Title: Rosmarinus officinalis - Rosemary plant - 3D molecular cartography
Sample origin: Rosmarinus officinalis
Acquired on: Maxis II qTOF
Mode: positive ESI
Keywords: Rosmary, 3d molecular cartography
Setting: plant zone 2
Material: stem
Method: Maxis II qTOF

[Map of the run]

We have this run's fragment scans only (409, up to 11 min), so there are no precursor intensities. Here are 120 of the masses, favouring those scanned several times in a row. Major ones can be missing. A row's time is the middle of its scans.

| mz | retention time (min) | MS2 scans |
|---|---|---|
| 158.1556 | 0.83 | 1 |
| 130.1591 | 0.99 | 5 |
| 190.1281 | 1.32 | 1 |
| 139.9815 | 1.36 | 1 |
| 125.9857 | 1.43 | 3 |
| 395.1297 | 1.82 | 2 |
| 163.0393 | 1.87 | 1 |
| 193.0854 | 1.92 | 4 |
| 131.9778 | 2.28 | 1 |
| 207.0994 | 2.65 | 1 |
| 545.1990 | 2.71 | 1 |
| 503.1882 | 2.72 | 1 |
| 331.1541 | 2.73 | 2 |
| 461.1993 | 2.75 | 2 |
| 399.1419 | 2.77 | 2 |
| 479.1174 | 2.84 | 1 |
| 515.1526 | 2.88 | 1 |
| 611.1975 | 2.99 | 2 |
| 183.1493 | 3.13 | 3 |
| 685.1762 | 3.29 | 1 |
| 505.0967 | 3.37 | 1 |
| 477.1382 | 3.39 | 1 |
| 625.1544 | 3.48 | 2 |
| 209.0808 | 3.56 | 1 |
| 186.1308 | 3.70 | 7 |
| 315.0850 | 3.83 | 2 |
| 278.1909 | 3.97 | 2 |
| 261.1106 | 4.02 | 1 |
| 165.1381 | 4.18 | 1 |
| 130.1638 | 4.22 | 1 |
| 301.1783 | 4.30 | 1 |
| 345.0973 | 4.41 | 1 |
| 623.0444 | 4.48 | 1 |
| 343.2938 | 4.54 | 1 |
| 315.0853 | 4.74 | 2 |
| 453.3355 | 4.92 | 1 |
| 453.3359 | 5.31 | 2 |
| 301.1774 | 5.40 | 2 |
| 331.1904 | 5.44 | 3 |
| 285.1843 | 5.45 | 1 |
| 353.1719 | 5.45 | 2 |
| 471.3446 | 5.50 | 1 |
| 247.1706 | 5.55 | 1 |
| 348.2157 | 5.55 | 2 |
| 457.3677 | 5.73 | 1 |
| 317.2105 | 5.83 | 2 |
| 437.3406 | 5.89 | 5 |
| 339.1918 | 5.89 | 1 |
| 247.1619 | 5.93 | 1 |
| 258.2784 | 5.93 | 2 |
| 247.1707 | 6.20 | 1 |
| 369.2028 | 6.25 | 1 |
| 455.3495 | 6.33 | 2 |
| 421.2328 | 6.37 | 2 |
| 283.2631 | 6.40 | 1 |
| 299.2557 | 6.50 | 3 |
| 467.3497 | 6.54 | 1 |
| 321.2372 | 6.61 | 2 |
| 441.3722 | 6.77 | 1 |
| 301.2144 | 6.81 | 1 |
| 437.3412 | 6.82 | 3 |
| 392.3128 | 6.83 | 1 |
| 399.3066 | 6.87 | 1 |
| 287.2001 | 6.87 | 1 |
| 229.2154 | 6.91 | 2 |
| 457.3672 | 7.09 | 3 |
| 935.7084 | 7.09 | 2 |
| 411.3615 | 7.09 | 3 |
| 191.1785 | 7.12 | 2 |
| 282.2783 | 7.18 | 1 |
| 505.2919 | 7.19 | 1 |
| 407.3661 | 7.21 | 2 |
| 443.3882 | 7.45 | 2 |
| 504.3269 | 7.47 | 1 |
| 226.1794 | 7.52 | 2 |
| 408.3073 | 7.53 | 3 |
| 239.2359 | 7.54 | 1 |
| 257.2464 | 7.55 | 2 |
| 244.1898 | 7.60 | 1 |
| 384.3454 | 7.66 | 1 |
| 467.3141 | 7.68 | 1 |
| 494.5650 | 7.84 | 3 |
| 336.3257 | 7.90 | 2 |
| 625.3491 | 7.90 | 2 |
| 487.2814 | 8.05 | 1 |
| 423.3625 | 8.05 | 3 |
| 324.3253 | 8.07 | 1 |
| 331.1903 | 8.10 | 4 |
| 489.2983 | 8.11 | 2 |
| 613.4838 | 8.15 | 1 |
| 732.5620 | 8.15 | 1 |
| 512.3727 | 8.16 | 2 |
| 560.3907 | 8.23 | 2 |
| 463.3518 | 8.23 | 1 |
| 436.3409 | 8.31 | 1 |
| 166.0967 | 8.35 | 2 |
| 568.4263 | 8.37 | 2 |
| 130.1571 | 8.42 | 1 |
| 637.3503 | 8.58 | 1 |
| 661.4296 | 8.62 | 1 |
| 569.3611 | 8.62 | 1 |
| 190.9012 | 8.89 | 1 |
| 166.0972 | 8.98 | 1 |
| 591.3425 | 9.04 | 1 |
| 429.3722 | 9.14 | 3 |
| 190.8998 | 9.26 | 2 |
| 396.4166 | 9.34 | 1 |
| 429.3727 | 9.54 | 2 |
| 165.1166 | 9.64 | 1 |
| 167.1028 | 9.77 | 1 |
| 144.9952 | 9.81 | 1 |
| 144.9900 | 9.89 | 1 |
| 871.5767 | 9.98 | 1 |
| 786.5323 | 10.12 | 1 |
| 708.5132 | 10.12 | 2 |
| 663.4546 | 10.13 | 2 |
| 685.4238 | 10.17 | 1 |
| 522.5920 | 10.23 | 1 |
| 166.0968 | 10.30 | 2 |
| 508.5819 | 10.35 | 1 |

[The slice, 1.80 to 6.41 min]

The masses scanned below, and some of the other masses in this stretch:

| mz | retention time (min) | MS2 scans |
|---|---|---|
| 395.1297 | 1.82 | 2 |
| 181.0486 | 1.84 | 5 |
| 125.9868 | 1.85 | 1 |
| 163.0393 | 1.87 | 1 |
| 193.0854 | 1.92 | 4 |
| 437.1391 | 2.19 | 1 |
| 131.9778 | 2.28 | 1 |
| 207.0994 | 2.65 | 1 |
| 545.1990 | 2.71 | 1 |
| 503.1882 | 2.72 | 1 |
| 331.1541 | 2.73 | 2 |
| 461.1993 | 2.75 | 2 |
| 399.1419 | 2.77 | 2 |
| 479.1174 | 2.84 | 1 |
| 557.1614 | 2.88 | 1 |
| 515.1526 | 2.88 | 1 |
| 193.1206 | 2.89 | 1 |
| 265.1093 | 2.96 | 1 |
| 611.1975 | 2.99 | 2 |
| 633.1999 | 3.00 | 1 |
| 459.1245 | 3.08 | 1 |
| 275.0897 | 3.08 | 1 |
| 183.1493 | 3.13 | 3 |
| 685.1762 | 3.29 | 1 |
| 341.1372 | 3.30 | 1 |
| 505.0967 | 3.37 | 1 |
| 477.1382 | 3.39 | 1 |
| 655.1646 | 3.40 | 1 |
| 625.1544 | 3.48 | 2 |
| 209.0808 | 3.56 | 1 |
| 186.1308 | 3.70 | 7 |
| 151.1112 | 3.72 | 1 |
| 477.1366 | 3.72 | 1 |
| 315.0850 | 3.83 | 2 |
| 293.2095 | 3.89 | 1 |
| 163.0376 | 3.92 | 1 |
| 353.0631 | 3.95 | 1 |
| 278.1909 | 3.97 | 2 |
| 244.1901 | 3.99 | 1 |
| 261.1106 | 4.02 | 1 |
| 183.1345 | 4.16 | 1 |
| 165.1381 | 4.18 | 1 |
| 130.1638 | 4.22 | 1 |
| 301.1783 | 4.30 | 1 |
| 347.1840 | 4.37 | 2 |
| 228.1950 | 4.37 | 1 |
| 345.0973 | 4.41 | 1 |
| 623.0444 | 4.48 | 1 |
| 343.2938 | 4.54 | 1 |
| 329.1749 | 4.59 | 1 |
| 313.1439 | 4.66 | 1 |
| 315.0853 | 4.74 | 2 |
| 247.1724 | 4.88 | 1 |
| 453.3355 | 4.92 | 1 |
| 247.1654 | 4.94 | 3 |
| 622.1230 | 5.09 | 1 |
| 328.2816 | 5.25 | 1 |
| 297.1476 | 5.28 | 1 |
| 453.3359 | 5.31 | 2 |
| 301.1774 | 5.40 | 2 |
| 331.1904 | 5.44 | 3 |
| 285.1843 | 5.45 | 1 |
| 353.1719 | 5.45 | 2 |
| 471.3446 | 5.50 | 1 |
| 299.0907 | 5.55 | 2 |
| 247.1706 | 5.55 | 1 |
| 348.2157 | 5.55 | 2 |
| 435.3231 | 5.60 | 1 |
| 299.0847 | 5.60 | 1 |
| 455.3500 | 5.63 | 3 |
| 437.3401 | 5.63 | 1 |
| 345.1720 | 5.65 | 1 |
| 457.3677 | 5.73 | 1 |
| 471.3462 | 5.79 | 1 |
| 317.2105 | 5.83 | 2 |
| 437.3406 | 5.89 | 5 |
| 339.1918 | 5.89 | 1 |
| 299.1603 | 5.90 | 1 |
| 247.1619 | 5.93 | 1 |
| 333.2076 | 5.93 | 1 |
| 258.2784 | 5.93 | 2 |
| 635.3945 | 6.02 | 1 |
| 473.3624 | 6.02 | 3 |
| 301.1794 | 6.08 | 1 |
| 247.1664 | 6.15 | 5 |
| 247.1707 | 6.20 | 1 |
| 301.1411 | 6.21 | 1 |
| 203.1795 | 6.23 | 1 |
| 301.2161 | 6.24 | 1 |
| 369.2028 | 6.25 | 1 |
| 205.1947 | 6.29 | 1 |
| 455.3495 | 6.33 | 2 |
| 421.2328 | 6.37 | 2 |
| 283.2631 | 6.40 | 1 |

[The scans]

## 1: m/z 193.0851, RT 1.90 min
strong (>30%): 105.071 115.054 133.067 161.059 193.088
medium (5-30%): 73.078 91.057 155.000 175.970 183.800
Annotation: Putatively Sinapyl alcohol (C11H14O4, [M+H-H2O]+): COc1cc(C=CCO)cc(OC)c1O. (Benzenoids > Phenols).
Peaks:
115.054 C9H7+
161.059 C10H9O2+
193.088 precursor

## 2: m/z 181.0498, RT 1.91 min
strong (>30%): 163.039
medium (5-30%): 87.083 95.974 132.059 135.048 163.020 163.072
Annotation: Likely formula C9H8O4 ([M+H]+, ion C9H9O4+). Confidence 0.92.
Possible structures for C9H8O4 [M+H]+ (probability):
0.17 3-hydroxy-7-methoxy-3H-2-benzofuran-1-one, COc1cccc2c1C(=O)OC2O
0.05 Caffeic acid, O=C(O)C=Cc1ccc(O)c(O)c1
0.04 3-hydroxy-4-methoxy-3H-2-benzofuran-1-one, COc1cccc2c1C(O)OC2=O
0.74 something else
Peaks:
163.039 C9H7O3+

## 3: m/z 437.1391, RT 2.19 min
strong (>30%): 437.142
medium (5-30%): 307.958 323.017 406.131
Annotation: Best ion formula, uncertain: C19H26NaO10+. A better scan would help confirm this.

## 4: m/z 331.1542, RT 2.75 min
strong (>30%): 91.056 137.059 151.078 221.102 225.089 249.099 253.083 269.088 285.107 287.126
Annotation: Likely formula C19H22O5 ([M+H]+, ion C19H23O5+). Some main peaks are unassigned, so the spectrum may be mixed.

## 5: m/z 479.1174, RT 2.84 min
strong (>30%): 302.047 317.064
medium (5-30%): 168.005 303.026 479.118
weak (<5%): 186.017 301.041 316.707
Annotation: Ion formula C22H23O12+; adduct and structure open. Confidence 0.95.
Peaks:
317.064 C16H13O7+
479.118 precursor

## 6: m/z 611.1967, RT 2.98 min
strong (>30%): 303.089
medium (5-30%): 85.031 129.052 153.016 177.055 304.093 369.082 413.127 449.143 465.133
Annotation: Ion formula C28H35O15+; adduct and structure open. A better scan would help confirm this.

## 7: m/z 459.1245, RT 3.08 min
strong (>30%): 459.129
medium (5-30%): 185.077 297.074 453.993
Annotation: Best ion formula, uncertain: C21H24NaO10+. Confidence 0.52.
Possible structures for C21H24O10 [M+Na]+ (probability):
0.34 Phloridzin, O=C(CCc1ccc(O)cc1)c1c(O)cc(O)cc1OC1OC(CO)C(O)C(O)C1O
0.66 something else
Peaks:
185.077 C7H14NaO4+
297.074 C15H14NaO5+
459.129 precursor

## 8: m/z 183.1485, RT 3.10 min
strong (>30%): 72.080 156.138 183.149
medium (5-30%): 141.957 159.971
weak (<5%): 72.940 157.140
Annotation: Likely formula C10H18N2O ([M+H]+, ion C10H19N2O+). A better scan would help confirm this. Confidence 0.89.
Possible structures (probability):
0.07 N-(1-cyano-2-methylpropyl)-3-methylbutanamide, CC(C)CC(=O)NC(C#N)C(C)C as [M+H]+
0.03 Valrocemide, CCCC(CCC)C(=O)NCC(N)=O as [M+H-H2O]+
0.03 N-(1-cyano-2-methylpropyl)-2,2-dimethylpropanamide, CC(C)C(C#N)NC(=O)C(C)(C)C as [M+H]+
0.87 something else
Peaks:
72.080 C4H10N+
156.138 C9H18NO+
183.149 precursor

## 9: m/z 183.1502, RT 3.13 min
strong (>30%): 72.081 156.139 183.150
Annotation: Likely formula C10H18N2O ([M+H]+, ion C10H19N2O+). Confidence 0.99.
Peaks:
72.081 C4H10N+
156.139 C9H18NO+
183.150 precursor

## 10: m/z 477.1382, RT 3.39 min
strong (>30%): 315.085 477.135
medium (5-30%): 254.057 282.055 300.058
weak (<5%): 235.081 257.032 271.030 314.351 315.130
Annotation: [M+H]+ of cirsimarin (C23H24O11); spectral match. COc1cc2oc(-c3ccc(OC4OC(CO)C(O)C(O)C4O)cc3)cc(=O)c2c(O)c1OC A positional isomer or stereoisomer could give the same spectrum. Class: Flavonoids.
Peaks:
254.057 C15H10O4+•
315.085 C17H15O6+
477.135 precursor

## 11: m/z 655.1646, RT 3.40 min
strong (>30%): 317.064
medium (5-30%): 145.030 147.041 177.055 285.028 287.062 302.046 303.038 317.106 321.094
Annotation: Ion formula C32H31O15+; adduct and structure open. Confidence 1.00.
Peaks:
177.055 C10H9O3+
287.062 C8H15O11+
317.064 C16H13O7+
321.094 C16H17O7+

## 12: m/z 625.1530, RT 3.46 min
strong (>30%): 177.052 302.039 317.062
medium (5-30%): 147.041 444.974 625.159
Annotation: Ion formula C31H29O14+; adduct and structure open. A better scan would help confirm this.

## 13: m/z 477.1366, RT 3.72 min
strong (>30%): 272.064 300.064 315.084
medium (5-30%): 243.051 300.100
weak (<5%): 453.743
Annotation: [M+H]+ of C23H24O11; probably cirsimarin, COc1cc2oc(-c3ccc(OC4OC(CO)C(O)C(O)C4O)cc3)cc(=O)c2c(O)c1OC or a near isomer. Confidence 0.76. Likely class: Flavonoids.
Peaks:
243.051 C10H11O7+
300.064 C16H12O6+•
300.100 C17H16O5+•
315.084 C17H15O6+

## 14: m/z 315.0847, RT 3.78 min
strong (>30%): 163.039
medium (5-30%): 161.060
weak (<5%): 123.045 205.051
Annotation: Likely formula C17H14O6 ([M+H]+, ion C17H15O6+). A better scan would help confirm this. Confidence 0.71.
Possible structures for C17H14O6 [M+H]+ (probability):
0.22 3,4-Dihydroxycinnamoyl-(Z)-2-(3,4-dihydroxyphenyl)ethenol, O=C(C=Cc1ccc(O)c(O)c1)OC=Cc1ccc(O)c(O)c1
0.05 O=C(C=Cc1ccc(O)c(O)c1)Cc1ccc(O)cc1C(=O)O
0.03 O=C(C=Cc1ccc(O)c(O)c1)OC=Cc1cc(O)cc(O)c1
0.70 something else
Peaks:
161.060 C10H9O2+
163.039 C9H7O3+

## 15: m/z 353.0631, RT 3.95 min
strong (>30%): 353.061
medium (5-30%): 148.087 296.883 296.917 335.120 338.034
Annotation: Best ion formula, uncertain: C17H14NaO7+.

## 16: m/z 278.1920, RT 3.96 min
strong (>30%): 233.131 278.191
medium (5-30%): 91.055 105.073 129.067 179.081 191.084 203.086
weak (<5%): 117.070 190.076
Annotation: Ion formula C20H24N+; adduct and structure open. A better scan would help confirm this. Confidence 0.96.
Peaks:
91.055 C7H7+
117.070 C9H9+
190.076 C15H10+•
191.084 C15H11+
233.131 C18H17+
278.191 precursor

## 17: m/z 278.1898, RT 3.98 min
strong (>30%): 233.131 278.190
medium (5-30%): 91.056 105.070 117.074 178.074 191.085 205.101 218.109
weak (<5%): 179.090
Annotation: Ion formula C20H24N+; adduct and structure open. A better scan would help confirm this. Confidence 0.92.
Peaks:
105.070 C8H9+
191.085 C15H11+
205.101 C16H13+
218.109 C17H14+•
233.131 C18H17+
278.190 precursor

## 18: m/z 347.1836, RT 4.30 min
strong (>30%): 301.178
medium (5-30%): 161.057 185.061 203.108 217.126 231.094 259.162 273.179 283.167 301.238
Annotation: Best ion formula, uncertain: C20H27O5+. Confidence 0.85.
Peaks:
185.061 C12H9O2+
283.167 C19H23O2+
301.178 C19H25O3+

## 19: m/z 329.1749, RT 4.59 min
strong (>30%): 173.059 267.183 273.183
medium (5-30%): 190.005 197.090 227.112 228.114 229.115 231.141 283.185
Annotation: Best ion formula, uncertain: C20H25O4+. Some main peaks are unassigned, so the spectrum may be mixed.

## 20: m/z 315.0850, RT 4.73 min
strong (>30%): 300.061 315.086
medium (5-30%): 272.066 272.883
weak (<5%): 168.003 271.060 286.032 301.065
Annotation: [M+H]+ of C17H14O6; best candidate, uncertain: Pilloin, COc1cc(O)c2c(=O)cc(-c3ccc(OC)c(O)c3)oc2c1. Confidence 0.69. Likely class: Flavonoids.
Possible structures for C17H14O6 [M+H]+ (probability):
0.69 Pilloin, COc1cc(O)c2c(=O)cc(-c3ccc(OC)c(O)c3)oc2c1
0.08 Velutin, COc1cc(O)c2c(=O)cc(-c3ccc(O)c(OC)c3)oc2c1
0.23 something else
Peaks:
271.060 C15H11O5+
272.066 C15H12O5+•
300.061 C16H12O6+•
315.086 precursor

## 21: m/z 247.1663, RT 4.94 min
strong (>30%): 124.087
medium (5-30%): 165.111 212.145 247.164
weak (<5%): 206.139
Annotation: Best ion formula, uncertain: C12H19N6+. A better scan would help confirm this. Confidence 0.69.
Peaks:
124.087 C6H10N3+
247.164 precursor

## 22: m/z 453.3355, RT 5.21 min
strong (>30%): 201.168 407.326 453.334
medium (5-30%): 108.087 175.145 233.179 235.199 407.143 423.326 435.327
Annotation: Ion formula C30H45O3+; adduct and structure open.

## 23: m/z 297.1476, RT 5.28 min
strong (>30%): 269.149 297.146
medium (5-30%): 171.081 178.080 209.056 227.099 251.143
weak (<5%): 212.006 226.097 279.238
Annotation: Best ion formula, uncertain: C19H21O3+. A better scan would help confirm this.

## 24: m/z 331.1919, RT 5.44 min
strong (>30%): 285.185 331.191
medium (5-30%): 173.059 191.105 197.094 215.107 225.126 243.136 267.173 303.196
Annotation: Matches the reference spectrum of carnosol. Formula C20H26O4, ion [M+H]+, structure CC(C)c1cc2c(c(O)c1O)C13CCCC(C)(C)C1CC2OC3=O. Regioisomers cannot be ruled out by MS2. Compound class: Lipids and lipid-like molecules / Prenol lipids.
Peaks:
173.059 C11H9O2+
197.094 C14H13O+
215.107 C14H15O2+
225.126 C16H17O+
267.173 C19H23O+
285.185 C19H25O2+
303.196 C19H27O3+
331.191 precursor

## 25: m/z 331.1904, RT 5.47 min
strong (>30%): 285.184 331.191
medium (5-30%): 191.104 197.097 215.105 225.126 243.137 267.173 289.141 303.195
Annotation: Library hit: carnosol; C20H26O4; [M+H]+; CC(C)c1cc2c(c(O)c1O)C13CCCC(C)(C)C1CC2OC3=O. Isomers are not excluded. Compound class: Lipids and lipid-like molecules / Prenol lipids.
Peaks:
197.097 C14H13O+
215.105 C14H15O2+
225.126 C16H17O+
243.137 C16H19O2+
267.173 C19H23O+
285.184 C19H25O2+
289.141 C17H21O4+
303.195 C19H27O3+
331.191 precursor

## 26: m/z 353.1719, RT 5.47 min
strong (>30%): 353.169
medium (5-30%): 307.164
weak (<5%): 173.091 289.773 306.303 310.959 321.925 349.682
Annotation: Appears at about the same time as scan 24, and the two masses fit one molecule, C20H26O4, as [M+H]+ there and [M+Na]+ here. That would make the ion C20H26NaO4+.

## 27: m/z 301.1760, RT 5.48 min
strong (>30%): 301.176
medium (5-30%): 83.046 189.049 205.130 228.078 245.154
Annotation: Best ion formula, uncertain: C17H26NaO3+. Another ion of the same compound would help confirm this.

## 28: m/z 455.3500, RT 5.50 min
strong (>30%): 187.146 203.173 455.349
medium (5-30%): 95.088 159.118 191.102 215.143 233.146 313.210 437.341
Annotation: Ion formula C30H47O3+; adduct and structure open. A better scan would help confirm this. Some main peaks are unassigned, so the spectrum may be mixed.

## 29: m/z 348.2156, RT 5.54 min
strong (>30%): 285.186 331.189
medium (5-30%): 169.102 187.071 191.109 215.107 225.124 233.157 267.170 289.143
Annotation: Ion formula C20H30NO4+; adduct and structure open. Another ion of the same compound would help confirm this. Confidence 0.93.
Peaks:
169.102 C13H13+
215.107 C14H15O2+
285.186 C19H25O2+
289.143 C17H21O4+
331.189 C20H27O4+

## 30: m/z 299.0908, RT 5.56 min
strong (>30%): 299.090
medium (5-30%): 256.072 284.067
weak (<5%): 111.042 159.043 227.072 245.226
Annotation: Best ion formula, uncertain: C17H15O5+. Confidence 0.73.
Possible structures for C17H14O5 [M+H]+ (probability):
0.14 Apigenin dimethyl ether, COc1ccc(-c2cc(=O)c3c(O)cc(OC)cc3o2)cc1
0.86 something else
Peaks:
159.043 C10H7O2+
256.072 C15H12O4+•
284.067 C16H12O5+•
299.090 precursor

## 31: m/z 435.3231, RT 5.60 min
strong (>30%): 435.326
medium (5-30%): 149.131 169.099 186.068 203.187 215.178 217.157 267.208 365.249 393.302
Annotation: Best ion formula, uncertain: C30H43O2+. A better scan would help confirm this. Confidence 0.66.
Peaks:
186.068 C12H10O2+•
215.178 C16H23+
217.157 C15H21O+
267.208 C20H27+
365.249 C25H33O2+
435.326 precursor

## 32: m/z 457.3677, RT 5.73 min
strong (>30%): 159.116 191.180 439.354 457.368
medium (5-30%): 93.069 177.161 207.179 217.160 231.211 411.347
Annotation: Ion formula C30H49O3+; adduct and structure open. Confidence 0.97.
Peaks:
93.069 C7H9+
159.116 C12H15+
191.180 C14H23+
231.211 C17H27+
439.354 C30H47O2+
457.368 precursor

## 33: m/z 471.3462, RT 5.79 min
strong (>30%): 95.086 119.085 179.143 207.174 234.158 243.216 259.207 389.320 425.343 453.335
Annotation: Ion formula C30H47O4+; adduct and structure open. Confidence 1.00.
Peaks:
95.086 C7H11+
119.085 C9H11+
179.143 C12H19O+
207.174 C14H23O+
259.207 C18H27O+
389.320 C29H41+
425.343 C29H45O2+
453.335 C30H45O3+

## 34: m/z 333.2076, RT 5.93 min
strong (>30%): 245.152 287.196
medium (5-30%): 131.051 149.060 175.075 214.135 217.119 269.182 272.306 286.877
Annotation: Best ion formula, uncertain: C20H29O4+. Another ion of the same compound would help confirm this. Some main peaks are unassigned, so the spectrum may be mixed.

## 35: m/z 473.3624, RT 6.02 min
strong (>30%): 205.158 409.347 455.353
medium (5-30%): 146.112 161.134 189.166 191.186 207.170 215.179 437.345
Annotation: Ion formula C30H49O4+; adduct and structure open. Confidence 1.00.
Possible structures for C30H48O4 [M+H]+ (probability):
0.10 Echinocystic acid, CC1(C)CCC2(C(=O)O)C(O)CC3(C)C(=CCC4C5(C)CCC(O)C(C)(C)C5CCC43C)C2C1
0.07 24-hydroxyursolic acid, CC1CCC2(C(=O)O)CCC3(C)C(=CCC4C5(C)CCC(O)C(C)(CO)C5CCC43C)C2C1C
0.07 Maslinic acid, CC1(C)CCC2(C(=O)O)CCC3(C)C(=CCC4C5(C)CC(O)C(O)C(C)(C)C5CCC43C)C2C1
0.04 Corosolic acid, CC1CCC2(C(=O)O)CCC3(C)C(=CCC4C5(C)CC(O)C(O)C(C)(C)C5CCC43C)C2C1C
0.72 something else
Peaks:
205.158 C14H21O+
215.179 C16H23+
409.347 C29H45O+
455.353 C30H47O3+

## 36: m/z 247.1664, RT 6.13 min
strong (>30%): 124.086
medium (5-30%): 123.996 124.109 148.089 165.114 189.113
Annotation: Best ion formula, uncertain: C12H19N6+. Confidence 0.74.
Peaks:
124.086 C6H10N3+
165.114 C8H13N4+
189.113 C10H13N4+

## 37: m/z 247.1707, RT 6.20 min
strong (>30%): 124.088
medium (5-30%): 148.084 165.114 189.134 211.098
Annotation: The ion at 124.088 would be the monomer if this is a proton-bound dimer. Ranked ion formulas (unconfirmed): C16H23O2+, score 0.13. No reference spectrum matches.

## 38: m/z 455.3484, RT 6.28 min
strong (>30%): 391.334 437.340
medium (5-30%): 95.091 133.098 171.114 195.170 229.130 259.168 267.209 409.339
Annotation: Best ion formula, uncertain: C30H47O3+. A better scan would help confirm this. Confidence 0.86.
Peaks:
259.168 C17H23O2+
267.209 C20H27+
391.334 C29H43+
437.340 C30H45O2+

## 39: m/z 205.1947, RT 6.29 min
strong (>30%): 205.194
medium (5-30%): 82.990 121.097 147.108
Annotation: Best ion formula, uncertain: C15H25+.

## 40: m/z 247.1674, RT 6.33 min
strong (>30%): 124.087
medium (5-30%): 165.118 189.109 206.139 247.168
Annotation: Ion formula C12H19N6+; adduct and structure open. A better scan would help confirm this. Confidence 0.91.
Peaks:
124.087 C6H10N3+
206.139 C10H16N5+
247.168 precursor

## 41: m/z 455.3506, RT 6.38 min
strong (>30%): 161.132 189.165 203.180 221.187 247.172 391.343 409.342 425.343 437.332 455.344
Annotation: Losses from the precursor: CH2O2 to 409.342. Small ions: 161.132 C12H17+. Formula: undetermined. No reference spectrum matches.

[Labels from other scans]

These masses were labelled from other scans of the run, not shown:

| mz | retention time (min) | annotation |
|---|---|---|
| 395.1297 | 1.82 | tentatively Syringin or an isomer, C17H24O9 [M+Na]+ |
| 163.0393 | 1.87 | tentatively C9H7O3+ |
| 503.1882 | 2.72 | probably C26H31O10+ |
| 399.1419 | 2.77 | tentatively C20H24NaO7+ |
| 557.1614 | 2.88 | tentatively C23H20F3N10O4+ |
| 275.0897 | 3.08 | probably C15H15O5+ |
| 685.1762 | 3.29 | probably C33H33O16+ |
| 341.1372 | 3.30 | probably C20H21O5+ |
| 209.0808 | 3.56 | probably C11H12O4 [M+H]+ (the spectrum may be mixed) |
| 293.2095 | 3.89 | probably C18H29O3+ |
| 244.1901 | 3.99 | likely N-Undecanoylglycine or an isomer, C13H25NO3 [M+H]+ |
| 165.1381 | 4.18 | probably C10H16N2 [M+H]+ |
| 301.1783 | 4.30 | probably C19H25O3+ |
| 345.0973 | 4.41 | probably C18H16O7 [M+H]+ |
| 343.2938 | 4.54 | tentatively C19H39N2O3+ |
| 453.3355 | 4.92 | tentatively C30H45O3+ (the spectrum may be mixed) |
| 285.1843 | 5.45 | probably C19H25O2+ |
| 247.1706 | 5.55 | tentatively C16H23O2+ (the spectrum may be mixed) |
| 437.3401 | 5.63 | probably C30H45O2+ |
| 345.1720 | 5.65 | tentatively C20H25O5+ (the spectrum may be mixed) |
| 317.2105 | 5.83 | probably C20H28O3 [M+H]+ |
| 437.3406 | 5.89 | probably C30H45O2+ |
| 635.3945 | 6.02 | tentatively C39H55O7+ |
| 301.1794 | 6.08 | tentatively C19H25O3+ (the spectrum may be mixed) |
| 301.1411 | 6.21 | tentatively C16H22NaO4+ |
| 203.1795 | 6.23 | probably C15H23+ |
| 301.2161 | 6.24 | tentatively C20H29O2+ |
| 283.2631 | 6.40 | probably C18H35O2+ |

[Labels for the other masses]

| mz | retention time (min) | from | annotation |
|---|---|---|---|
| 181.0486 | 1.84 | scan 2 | probably C9H8O4 [M+H]+ |
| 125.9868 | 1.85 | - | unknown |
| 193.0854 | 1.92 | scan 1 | putatively Sinapyl alcohol, C11H14O4 [M+H-H2O]+ |
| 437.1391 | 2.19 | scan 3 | tentatively C19H26NaO10+ |
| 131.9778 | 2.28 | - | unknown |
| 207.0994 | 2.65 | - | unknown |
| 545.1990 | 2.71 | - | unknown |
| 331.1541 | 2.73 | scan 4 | probably C19H22O5 [M+H]+ (the spectrum may be mixed) |
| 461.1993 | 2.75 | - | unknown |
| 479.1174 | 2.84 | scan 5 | C22H23O12+ |
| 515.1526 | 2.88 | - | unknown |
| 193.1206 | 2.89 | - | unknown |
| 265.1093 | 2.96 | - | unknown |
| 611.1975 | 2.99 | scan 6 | probably C28H35O15+ |
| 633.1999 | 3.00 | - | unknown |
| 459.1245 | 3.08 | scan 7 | tentatively C21H24NaO10+ |
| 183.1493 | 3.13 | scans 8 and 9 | probably C10H18N2O [M+H]+ |
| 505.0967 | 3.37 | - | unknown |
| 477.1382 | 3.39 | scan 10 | putatively cirsimarin or an isomer, C23H24O11 [M+H]+ |
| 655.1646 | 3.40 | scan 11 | C32H31O15+ |
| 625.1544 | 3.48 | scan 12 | probably C31H29O14+ |
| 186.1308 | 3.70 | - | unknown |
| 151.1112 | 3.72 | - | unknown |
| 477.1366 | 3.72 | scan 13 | likely cirsimarin or an isomer, C23H24O11 [M+H]+ |
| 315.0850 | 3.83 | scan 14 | probably C17H14O6 [M+H]+ |
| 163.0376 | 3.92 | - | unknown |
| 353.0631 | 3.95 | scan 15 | tentatively C17H14NaO7+ |
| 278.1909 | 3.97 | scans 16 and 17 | probably C20H24N+ |
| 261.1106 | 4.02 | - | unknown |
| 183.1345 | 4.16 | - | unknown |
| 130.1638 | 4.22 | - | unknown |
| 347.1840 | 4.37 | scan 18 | tentatively C20H27O5+ |
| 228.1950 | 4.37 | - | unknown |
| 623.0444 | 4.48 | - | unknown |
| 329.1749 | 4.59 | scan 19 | tentatively C20H25O4+ (the spectrum may be mixed) |
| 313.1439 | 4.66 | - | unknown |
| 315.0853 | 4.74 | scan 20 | tentatively Pilloin, C17H14O6 [M+H]+ |
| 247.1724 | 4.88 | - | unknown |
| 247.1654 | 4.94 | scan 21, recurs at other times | tentatively C12H19N6+ (perhaps background, or a peak's tail) |
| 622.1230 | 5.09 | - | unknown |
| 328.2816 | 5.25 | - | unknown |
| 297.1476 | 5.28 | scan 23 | tentatively C19H21O3+ |
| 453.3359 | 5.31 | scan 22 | probably C30H45O3+ |
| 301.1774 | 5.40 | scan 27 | tentatively C17H26NaO3+ |
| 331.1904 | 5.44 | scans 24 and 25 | putatively carnosol, C20H26O4 [M+H]+ |
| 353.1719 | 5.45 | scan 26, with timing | probably [M+Na]+ of the molecule that gives 331.1904 (putatively carnosol) |
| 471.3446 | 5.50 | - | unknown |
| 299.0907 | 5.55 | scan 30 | tentatively C17H15O5+ |
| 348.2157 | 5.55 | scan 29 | probably C20H30NO4+ |
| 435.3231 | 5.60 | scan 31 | tentatively C30H43O2+ |
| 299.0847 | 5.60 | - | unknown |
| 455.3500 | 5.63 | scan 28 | probably C30H47O3+ (the spectrum may be mixed) |
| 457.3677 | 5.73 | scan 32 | C30H49O3+ |
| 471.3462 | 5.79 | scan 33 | C30H47O4+ |
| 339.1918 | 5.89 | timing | probably [M+Na]+ of the molecule that gives 317.2105 (C20H28O3) |
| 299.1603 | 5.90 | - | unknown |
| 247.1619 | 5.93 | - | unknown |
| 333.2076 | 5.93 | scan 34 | tentatively C20H29O4+ (the spectrum may be mixed) |
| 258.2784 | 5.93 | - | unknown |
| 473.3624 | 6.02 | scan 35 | C30H49O4+ |
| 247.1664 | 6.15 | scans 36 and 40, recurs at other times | tentatively C12H19N6+ (perhaps background, or a peak's tail) |
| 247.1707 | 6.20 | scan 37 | unknown |
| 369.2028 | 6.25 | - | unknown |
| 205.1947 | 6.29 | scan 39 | tentatively C15H25+ |
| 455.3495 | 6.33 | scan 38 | tentatively C30H47O3+ |
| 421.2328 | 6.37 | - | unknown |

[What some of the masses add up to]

- At 5.44 min, 2 masses probably come from one molecule, putatively carnosol (C20H26O4): 331.1904 [M+H]+ and 353.1719 [M+Na]+.
- At 5.83 min, 2 masses probably come from one molecule, C20H28O3: 317.2105 [M+H]+ and 339.1918 [M+Na]+.